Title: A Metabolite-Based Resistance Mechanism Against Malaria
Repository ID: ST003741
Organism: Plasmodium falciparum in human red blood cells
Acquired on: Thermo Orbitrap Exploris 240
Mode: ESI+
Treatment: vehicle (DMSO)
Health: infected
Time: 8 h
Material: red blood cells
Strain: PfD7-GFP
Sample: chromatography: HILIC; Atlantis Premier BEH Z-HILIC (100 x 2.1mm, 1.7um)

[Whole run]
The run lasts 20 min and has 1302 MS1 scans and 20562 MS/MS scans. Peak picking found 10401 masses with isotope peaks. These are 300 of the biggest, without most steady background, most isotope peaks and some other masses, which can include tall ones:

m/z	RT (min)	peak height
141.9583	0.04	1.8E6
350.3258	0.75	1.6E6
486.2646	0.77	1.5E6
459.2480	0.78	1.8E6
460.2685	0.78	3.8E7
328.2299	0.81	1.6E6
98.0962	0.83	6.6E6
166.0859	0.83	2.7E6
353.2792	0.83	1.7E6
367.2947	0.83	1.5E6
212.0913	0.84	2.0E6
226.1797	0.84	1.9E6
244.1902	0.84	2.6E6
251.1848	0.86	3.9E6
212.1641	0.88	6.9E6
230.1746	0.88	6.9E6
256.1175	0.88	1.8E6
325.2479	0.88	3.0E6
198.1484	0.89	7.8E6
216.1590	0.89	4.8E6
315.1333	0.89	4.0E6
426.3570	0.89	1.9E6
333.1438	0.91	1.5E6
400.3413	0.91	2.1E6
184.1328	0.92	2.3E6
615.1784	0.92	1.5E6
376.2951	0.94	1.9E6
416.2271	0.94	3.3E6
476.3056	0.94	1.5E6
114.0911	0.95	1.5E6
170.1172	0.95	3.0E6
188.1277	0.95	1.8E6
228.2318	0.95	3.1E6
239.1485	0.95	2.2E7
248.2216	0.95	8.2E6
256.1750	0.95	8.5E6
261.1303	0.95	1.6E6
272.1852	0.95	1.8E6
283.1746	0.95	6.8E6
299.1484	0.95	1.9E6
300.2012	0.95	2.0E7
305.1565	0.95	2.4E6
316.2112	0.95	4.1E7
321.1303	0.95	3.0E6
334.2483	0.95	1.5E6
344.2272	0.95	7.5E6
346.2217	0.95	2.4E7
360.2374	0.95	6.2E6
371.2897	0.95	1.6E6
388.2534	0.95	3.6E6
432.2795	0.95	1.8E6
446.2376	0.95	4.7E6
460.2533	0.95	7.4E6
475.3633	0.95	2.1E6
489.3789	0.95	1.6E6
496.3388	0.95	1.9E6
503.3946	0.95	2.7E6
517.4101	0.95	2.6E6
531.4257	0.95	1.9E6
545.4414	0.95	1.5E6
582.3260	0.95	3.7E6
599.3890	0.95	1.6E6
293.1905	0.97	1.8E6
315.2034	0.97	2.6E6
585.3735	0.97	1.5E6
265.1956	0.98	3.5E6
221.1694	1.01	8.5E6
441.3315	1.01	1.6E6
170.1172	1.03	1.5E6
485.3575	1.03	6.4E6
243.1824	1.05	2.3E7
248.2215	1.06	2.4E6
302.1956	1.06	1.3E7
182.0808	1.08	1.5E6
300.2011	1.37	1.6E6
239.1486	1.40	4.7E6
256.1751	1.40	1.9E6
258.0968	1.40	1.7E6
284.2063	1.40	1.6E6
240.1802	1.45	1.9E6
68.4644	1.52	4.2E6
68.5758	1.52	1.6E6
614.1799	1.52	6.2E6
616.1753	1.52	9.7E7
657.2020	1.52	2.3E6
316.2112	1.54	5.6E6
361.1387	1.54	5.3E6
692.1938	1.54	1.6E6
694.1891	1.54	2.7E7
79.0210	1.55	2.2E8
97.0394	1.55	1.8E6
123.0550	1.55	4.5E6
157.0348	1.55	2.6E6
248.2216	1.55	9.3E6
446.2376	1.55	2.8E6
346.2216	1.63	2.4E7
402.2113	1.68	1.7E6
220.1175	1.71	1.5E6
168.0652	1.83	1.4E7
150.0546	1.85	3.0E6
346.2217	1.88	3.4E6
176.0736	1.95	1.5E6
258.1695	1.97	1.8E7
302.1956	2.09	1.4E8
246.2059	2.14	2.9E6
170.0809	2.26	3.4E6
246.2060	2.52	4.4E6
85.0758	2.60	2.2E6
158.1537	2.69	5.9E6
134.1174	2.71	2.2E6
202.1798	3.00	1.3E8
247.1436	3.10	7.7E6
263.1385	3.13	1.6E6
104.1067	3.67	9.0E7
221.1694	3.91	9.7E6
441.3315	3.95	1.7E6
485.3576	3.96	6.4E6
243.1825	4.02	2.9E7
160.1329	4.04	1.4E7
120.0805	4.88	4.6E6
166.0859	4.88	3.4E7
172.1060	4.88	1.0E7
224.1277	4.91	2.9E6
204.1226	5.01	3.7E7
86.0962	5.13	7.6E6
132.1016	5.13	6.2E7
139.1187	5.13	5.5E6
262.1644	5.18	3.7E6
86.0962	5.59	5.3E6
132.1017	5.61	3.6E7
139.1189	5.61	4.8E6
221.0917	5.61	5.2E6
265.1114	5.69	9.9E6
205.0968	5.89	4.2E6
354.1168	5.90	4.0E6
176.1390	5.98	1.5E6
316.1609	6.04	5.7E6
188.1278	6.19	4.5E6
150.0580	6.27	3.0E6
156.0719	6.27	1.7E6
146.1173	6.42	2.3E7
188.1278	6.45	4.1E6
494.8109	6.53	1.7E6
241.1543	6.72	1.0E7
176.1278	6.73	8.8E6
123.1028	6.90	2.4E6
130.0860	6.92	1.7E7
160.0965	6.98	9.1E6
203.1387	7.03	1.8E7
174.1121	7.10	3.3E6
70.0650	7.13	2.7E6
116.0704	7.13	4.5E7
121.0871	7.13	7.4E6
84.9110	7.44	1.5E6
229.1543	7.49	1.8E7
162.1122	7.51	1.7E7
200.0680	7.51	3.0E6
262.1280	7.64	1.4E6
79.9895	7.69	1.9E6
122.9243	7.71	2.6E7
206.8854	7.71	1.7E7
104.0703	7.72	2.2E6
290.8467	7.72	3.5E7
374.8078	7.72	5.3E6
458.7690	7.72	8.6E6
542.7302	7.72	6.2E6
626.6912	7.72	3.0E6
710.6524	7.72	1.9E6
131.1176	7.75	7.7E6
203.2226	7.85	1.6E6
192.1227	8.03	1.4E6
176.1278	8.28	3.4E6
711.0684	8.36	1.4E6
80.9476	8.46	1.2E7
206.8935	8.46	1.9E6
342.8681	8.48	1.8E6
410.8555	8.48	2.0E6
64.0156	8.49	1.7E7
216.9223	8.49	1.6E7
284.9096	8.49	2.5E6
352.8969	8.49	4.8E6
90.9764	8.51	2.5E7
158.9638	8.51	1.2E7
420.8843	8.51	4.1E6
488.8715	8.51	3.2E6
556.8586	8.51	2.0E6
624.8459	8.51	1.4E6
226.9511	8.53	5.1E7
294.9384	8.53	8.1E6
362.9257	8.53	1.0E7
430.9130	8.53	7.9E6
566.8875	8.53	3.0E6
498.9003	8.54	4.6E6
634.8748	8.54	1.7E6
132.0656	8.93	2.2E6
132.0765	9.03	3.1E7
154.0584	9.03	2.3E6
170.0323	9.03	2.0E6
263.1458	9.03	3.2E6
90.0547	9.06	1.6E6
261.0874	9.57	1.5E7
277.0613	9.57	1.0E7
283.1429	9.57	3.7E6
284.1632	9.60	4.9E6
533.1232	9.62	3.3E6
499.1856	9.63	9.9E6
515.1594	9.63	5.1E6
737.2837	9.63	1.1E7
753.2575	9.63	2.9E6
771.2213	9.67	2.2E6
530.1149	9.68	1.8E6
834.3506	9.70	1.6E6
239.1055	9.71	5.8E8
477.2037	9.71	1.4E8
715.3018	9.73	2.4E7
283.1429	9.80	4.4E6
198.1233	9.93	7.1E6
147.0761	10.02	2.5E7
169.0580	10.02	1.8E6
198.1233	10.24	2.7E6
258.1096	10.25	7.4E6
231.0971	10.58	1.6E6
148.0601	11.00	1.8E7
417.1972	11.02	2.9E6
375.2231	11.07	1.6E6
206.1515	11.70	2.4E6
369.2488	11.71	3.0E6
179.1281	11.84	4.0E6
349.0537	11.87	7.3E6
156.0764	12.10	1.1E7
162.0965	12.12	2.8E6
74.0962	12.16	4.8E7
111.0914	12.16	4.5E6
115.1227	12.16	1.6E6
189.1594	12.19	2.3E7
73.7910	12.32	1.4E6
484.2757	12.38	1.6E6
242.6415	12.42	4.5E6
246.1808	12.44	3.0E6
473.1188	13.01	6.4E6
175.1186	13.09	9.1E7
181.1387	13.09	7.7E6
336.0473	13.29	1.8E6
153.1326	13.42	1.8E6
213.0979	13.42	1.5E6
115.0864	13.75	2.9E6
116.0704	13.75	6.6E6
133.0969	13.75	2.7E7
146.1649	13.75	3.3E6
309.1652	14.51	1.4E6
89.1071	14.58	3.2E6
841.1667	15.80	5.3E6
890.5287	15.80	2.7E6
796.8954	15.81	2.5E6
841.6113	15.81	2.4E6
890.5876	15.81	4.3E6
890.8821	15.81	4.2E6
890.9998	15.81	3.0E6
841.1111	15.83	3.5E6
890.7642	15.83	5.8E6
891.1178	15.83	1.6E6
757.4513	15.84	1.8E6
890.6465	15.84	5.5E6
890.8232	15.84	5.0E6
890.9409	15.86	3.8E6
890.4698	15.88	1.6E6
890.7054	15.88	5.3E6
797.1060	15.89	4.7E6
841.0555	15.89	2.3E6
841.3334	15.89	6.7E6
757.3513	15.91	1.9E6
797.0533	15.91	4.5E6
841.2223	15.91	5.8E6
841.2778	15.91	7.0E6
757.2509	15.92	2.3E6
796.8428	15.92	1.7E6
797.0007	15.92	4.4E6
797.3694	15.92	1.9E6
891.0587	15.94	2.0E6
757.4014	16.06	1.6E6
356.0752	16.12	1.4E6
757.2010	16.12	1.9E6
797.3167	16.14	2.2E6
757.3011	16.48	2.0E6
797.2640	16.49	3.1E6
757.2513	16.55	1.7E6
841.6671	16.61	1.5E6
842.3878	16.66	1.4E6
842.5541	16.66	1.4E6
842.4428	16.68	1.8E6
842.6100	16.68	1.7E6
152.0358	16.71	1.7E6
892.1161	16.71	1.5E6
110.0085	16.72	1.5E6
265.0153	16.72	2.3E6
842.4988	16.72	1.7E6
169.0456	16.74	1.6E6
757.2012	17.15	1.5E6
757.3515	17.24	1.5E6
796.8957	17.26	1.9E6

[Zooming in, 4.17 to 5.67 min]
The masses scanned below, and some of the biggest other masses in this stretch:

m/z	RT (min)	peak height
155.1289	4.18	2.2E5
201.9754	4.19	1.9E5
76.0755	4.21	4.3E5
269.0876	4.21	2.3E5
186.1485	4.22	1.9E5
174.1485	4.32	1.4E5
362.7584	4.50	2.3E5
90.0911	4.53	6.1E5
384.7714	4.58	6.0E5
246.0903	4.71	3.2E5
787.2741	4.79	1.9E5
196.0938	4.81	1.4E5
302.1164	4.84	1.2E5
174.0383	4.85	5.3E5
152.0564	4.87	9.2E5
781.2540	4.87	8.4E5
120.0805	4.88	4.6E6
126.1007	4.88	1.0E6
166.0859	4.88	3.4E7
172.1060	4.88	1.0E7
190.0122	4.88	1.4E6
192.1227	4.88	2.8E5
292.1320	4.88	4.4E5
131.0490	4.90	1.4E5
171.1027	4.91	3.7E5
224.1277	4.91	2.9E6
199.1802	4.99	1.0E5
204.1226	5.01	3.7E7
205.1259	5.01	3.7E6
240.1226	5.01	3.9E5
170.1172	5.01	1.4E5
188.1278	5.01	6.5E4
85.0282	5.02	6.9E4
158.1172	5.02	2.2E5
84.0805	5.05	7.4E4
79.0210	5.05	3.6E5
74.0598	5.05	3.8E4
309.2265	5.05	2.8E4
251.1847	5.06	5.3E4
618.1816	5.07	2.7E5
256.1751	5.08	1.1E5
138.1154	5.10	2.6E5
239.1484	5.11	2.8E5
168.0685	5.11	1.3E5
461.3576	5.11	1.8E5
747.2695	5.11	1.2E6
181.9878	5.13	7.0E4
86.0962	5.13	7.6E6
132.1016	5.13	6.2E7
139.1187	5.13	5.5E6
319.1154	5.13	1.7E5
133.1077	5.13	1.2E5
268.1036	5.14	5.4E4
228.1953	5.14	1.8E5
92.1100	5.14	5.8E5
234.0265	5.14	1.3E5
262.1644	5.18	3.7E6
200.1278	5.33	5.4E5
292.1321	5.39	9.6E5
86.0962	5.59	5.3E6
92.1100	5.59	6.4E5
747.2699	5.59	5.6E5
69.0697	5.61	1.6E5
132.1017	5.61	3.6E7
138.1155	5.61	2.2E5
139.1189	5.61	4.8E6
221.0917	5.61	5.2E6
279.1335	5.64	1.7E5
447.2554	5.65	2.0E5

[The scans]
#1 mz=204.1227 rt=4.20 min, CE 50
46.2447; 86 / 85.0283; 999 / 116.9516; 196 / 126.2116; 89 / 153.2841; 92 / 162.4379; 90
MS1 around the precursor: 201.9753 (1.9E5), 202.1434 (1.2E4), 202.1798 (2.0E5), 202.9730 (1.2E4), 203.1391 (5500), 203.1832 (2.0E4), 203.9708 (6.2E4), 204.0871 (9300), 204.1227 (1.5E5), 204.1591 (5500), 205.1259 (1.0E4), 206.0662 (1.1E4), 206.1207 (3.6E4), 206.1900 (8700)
Ion formula C9H18NO4+; adduct and structure open.

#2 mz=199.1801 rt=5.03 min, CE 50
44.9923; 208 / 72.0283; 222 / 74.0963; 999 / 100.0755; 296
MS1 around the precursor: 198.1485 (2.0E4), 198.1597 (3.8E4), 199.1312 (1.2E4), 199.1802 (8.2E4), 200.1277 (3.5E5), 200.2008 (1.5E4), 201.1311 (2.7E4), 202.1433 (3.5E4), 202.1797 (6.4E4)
Likely formula C11H22N2O ([M+H]+, ion C11H23N2O+). Likely class: Organic carbonic acids and derivatives.
Ranked candidates for C11H22N2O [M+H]+: 37% 3-cyclohexyl-1,1-diethylurea, CCN(CC)C(=O)NC1CCCCC1; 63% not listed

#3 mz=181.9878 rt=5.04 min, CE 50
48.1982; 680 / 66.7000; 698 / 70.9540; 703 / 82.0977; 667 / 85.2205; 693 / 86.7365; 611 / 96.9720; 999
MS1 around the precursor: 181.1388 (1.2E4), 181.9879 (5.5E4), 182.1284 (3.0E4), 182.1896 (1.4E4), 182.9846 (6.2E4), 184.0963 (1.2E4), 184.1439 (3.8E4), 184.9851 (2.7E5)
Reads as inorganic or metal-containing ion. A better scan would help confirm this.

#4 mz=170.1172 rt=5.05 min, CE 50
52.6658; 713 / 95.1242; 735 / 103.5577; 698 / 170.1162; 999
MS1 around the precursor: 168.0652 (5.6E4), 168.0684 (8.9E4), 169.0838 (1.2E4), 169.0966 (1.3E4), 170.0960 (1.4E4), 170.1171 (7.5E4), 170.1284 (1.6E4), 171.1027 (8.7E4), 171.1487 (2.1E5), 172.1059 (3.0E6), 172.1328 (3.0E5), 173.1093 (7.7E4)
Ion formula probably C9H16NO2+. A better scan would help confirm this.

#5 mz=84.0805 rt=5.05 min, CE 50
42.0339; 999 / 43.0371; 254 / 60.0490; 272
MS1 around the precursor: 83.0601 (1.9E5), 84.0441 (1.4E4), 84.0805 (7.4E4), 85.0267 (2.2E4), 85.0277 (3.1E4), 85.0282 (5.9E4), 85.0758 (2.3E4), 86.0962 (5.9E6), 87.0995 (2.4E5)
Precursor loses C3H6 to 42.0339. Ion formula probably C5H10N+. May be an in-source fragment.

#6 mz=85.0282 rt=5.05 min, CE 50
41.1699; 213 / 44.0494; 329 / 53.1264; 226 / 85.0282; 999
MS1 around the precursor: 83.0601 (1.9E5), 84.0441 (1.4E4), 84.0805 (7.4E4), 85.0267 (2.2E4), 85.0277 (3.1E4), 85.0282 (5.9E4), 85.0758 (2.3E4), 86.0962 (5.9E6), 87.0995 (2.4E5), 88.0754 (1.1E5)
Ion formula C4H5O2+; adduct and structure open. A better scan would help confirm this. The spectrum may be mixed.

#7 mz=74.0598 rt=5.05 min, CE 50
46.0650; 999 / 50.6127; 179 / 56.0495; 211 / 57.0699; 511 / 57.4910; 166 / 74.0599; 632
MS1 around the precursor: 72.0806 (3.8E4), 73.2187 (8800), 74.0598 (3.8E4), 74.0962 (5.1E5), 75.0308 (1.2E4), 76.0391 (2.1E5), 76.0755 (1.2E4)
Precursor loses CO to 46.0650. Likely formula C3H7NO ([M+H]+, ion C3H8NO+). The spectrum may be mixed.
Ranked candidates for C3H7NO [M+H]+: 49% Dimethylformamide, CN(C)C=O; 11% N-Methylacetamide, CNC(C)=O; 40% not listed

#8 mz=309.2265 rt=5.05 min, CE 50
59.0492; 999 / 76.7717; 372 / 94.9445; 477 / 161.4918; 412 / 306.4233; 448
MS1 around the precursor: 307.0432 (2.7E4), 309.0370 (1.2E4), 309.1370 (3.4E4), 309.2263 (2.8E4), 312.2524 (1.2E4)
Ion formula C15H33O6+; adduct and structure open. A better scan would help confirm this. Some main peaks are unassigned, so the spectrum may be mixed. The spectrum may be mixed.

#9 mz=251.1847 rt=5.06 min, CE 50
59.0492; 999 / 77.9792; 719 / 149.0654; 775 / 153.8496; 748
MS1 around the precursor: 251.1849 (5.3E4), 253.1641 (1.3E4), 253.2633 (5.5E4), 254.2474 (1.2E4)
Ion formula probably C12H27O5+. Some main peaks are unassigned, so the spectrum may be mixed.

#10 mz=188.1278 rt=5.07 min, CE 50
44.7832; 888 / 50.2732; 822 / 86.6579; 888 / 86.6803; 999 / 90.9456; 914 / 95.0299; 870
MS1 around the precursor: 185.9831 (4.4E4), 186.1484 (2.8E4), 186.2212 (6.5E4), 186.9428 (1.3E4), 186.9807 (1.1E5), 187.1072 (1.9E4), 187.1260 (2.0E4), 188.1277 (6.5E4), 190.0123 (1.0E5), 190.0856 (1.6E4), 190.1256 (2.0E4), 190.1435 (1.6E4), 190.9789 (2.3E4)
Ion formula probably C9H18NO3+. A better scan would help confirm this. Some main peaks are unassigned, so the spectrum may be mixed.

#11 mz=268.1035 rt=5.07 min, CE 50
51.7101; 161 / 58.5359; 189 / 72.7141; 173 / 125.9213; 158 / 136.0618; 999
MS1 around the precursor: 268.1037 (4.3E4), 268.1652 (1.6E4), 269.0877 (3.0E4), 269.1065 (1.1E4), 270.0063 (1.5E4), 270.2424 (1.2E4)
Precursor loses C5H8O4 to 136.0618. Ion formula probably C10H14N5O4+. A better scan would help confirm this.
Ranked candidates for C10H13N5O4 [M+H]+: 12% 2-(hydroxymethyl)-5-(2-imino-1H-purin-9-yl)oxolane-3,4-diol, N=c1nc2c(c[nH]1)ncn2C1OC(CO)C(O)C1O; 5% Adenosine, Nc1ncnc2c1ncn2C1OC(CO)C(O)C1O; 3% 2-(6-aminopurin-9-yl)oxane-3,4,5-triol, Nc1ncnc2c1ncn2C1OCC(O)C(O)C1O; 80% not listed

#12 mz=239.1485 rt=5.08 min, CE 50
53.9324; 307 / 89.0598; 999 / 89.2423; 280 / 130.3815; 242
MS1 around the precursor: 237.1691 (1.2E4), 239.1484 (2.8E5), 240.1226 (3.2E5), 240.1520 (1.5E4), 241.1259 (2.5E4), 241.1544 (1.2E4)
Ion formula C10H23O6+; adduct and structure open. A better scan would help confirm this.
Ranked candidates for C10H22O6 [M+H]+: 41% pentaethylene glycol, OCCOCCOCCOCCOCCO; 3% COCC(O)COCCOCCOCCO; 56% not listed

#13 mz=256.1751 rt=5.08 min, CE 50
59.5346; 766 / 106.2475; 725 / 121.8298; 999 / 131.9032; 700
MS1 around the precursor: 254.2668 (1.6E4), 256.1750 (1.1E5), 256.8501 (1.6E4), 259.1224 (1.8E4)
Ion formula C10H26NO6+; adduct and structure open. Another ion of the same compound would help confirm this. Some main peaks are unassigned, so the spectrum may be mixed.

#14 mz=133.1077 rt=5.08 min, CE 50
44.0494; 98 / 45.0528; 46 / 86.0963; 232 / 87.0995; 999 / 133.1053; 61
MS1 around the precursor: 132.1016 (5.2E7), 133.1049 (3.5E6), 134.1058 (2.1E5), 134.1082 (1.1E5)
Low-mass fragments fit 86.0963 C5H12N+, 44.0494 C2H6N+. Commonly read as 86.0963 (leucine or isoleucine immonium), though other structures fit.

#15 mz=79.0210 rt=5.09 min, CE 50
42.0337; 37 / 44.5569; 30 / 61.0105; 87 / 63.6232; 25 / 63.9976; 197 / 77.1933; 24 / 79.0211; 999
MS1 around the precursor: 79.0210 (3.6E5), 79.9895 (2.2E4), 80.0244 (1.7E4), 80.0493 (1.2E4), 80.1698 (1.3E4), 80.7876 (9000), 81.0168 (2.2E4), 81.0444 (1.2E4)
Precursor loses H2O to 61.0105. [M+H]+ of C2H6OS, probably Dimethyl sulfoxide, C[S+](C)[O-].
Ranked candidates for C2H6OS [M+H]+: 89% Dimethyl sulfoxide, C[S+](C)[O-]; 11% not listed

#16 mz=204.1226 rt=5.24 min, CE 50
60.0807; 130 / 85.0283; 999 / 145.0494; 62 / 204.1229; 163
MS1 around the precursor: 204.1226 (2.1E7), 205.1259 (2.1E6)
Fragment formulas: 145.0494 C6H9O4+, 85.0283 C4H5O2+, 60.0807 C3H10N+. Ion formula C9H18NO4+; adduct and structure open. Likely class: Carboxylic acids and derivatives.

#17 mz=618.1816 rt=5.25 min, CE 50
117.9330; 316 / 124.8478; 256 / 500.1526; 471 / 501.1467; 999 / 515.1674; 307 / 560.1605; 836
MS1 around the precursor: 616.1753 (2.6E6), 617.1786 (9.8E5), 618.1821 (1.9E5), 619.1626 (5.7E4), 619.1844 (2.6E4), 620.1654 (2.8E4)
Peaks explained: 560.1605 C31H28ClKN5O+, 501.1467 C31H22ClN4O+. C34H31ClFKN5O+ fits the precursor's mass; [M+K]+ of C34H31ClFN5O. Structure not assigned.

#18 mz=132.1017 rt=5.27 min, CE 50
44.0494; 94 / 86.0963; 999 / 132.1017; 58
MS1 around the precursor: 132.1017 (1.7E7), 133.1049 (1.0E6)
Tentative: Leucine (C6H13NO2, [M+H]+), CC(C)CC(N)C(=O)O, or a close isomer. Ambiguous: Norleucine (CCCCC(N)C(=O)O) fits too. (Organic acids and derivatives > Carboxylic acids and derivatives)

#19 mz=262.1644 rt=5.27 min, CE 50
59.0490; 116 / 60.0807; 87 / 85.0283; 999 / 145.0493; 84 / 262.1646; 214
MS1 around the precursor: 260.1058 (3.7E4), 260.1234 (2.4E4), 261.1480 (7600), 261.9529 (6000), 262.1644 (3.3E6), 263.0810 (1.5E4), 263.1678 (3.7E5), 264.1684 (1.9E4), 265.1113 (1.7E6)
acylcarnitine; CAR 5:0;O; C12H23NO5; [M+H]+.

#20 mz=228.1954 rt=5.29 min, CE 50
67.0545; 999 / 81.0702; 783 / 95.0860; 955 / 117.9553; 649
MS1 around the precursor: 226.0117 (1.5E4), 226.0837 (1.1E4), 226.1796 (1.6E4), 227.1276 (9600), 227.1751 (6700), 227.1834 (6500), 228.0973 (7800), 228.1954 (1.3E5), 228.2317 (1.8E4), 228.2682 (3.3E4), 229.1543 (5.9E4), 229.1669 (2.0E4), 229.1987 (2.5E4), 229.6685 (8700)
Ion formula C13H26NO2+; adduct and structure open.

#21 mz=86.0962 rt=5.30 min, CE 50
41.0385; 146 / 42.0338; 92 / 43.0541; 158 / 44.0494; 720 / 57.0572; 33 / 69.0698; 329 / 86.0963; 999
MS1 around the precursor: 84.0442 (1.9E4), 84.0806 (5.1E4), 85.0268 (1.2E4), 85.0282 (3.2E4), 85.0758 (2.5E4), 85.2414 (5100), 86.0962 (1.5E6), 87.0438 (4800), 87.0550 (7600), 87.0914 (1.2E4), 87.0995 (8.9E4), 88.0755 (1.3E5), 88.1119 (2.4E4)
Comes out with scan 18, which has this ion among its fragments, so it may be a piece broken off in the ion source. Going by this scan only: Assigned ions: 69.0698 C5H9+, 44.0494 C2H6N+, 43.0541 C3H7+. Ion formula C5H12N+; adduct and structure open. May be an in-source fragment.

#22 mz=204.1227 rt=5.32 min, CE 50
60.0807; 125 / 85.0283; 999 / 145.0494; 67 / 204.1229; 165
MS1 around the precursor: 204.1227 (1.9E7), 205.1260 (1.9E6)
Ion formula C9H18NO4+; adduct and structure open. Likely class: Carboxylic acids and derivatives.

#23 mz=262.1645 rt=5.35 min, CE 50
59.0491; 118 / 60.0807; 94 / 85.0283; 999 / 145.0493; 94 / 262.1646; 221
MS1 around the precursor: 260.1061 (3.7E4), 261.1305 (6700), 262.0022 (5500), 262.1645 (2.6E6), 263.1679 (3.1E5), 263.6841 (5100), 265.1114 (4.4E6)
Fragments are those of a acylcarnitine. Mass fits CAR 5:0;O, C12H23NO5, as [M+H]+.

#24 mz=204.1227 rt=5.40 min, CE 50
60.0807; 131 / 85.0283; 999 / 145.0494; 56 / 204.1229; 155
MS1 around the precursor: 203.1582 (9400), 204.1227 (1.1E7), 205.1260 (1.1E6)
[M+H]+ of Acetylcarnitine (C9H17NO4); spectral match. CC(=O)OC(CC(=O)[O-])C[N+](C)(C)C

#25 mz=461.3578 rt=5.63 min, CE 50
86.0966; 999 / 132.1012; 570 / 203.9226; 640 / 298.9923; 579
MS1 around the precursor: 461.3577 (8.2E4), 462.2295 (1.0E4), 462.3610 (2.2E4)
Ion formula probably C24H49N2O6+. Likely class: Carboxylic acids and derivatives.

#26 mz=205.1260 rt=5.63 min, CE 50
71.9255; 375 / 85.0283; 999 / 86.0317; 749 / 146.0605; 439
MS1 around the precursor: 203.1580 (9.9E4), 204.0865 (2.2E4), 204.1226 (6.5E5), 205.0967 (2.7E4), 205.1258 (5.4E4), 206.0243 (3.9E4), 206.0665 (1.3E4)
Ion formula C9H18NO4+; adduct and structure open. The selected precursor is its M+1 isotope peak.

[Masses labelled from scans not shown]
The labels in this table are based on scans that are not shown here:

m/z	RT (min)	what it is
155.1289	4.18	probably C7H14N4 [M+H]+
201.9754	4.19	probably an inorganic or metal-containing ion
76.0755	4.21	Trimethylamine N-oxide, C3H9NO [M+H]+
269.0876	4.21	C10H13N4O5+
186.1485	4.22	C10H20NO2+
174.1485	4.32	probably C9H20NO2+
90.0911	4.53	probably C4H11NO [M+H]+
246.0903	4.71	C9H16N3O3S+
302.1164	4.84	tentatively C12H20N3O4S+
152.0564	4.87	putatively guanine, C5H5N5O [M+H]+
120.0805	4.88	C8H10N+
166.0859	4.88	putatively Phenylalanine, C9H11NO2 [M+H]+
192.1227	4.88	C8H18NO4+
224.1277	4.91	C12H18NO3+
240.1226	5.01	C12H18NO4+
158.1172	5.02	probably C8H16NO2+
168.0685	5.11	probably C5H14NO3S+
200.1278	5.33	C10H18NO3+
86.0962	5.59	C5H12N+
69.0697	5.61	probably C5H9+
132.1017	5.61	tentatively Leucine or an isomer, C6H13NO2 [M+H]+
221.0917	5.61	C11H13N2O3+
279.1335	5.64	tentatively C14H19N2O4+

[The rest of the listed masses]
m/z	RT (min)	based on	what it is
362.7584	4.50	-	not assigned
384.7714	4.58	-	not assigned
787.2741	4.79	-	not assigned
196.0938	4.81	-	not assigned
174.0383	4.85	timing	probably [M+Na]+ of the molecule that gives 152.0564 (putatively guanine)
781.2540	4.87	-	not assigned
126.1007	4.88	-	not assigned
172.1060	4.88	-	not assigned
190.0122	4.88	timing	probably [M+K]+ of the molecule that gives 152.0564 (putatively guanine)
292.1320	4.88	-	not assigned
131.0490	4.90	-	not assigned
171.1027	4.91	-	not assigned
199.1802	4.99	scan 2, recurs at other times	probably C11H22N2O [M+H]+ (perhaps background, or a peak's tail)
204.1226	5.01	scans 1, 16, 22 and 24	putatively Acetylcarnitine, C9H17NO4 [M+H]+
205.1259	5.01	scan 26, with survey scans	probably an isotope peak of 204.1226
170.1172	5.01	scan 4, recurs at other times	tentatively C9H16NO2+ (perhaps background, or a peak's tail)
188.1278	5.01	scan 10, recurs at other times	tentatively C9H18NO3+ (the spectrum may be mixed) (perhaps background, or a peak's tail)
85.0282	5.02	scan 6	probably C4H5O2+ (the spectrum may be mixed)
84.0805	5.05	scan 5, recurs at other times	tentatively C5H10N+ (perhaps background, or a peak's tail)
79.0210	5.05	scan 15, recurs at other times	likely Dimethyl sulfoxide, C2H6OS [M+H]+, usually a lab contaminant (perhaps background, or a peak's tail)
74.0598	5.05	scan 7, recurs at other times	probably C3H7NO [M+H]+ (the spectrum may be mixed) (perhaps background, or a peak's tail)
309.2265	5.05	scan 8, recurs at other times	probably C15H33O6+ (the spectrum may be mixed) (perhaps background, or a peak's tail)
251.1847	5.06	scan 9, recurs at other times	tentatively C12H27O5+ (the spectrum may be mixed) (perhaps background, or a peak's tail)
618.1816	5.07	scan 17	probably C34H31ClFN5O [M+K]+
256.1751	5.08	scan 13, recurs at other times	probably C10H26NO6+ (the spectrum may be mixed) (perhaps background, or a peak's tail)
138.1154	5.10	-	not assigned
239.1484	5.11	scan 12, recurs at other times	probably C10H23O6+ (perhaps background, or a peak's tail)
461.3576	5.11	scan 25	tentatively C24H49N2O6+
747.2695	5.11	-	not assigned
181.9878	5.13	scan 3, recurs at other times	probably an inorganic or metal-containing ion (perhaps background, or a peak's tail)
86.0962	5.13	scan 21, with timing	C5H12N+, probably an in-source fragment of the molecule that gives 132.1016 (tentatively Leucine or an isomer)
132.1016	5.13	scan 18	tentatively Leucine or an isomer, C6H13NO2 [M+H]+
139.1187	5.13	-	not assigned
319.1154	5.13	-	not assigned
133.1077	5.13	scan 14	not assigned
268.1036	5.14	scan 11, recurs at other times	tentatively C10H14N5O4+ (perhaps background, or a peak's tail)
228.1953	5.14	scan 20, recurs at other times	C13H26NO2+ (perhaps background, or a peak's tail)
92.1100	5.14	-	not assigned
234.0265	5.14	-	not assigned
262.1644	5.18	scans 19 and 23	CAR 5:0;O, C12H23NO5 [M+H]+
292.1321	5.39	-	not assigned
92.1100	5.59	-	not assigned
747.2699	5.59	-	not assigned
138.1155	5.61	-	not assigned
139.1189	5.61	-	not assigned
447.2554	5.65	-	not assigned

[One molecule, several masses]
- At 4.87 min, 3 masses probably come from one molecule, putatively guanine (C5H5N5O): 152.0564 [M+H]+, 174.0383 [M+Na]+ and 190.0122 [M+K]+.
- At 5.13 min, 2 masses probably come from one molecule, tentatively Leucine or an isomer (C6H13NO2): 132.1016 [M+H]+ and 86.0962 fragment.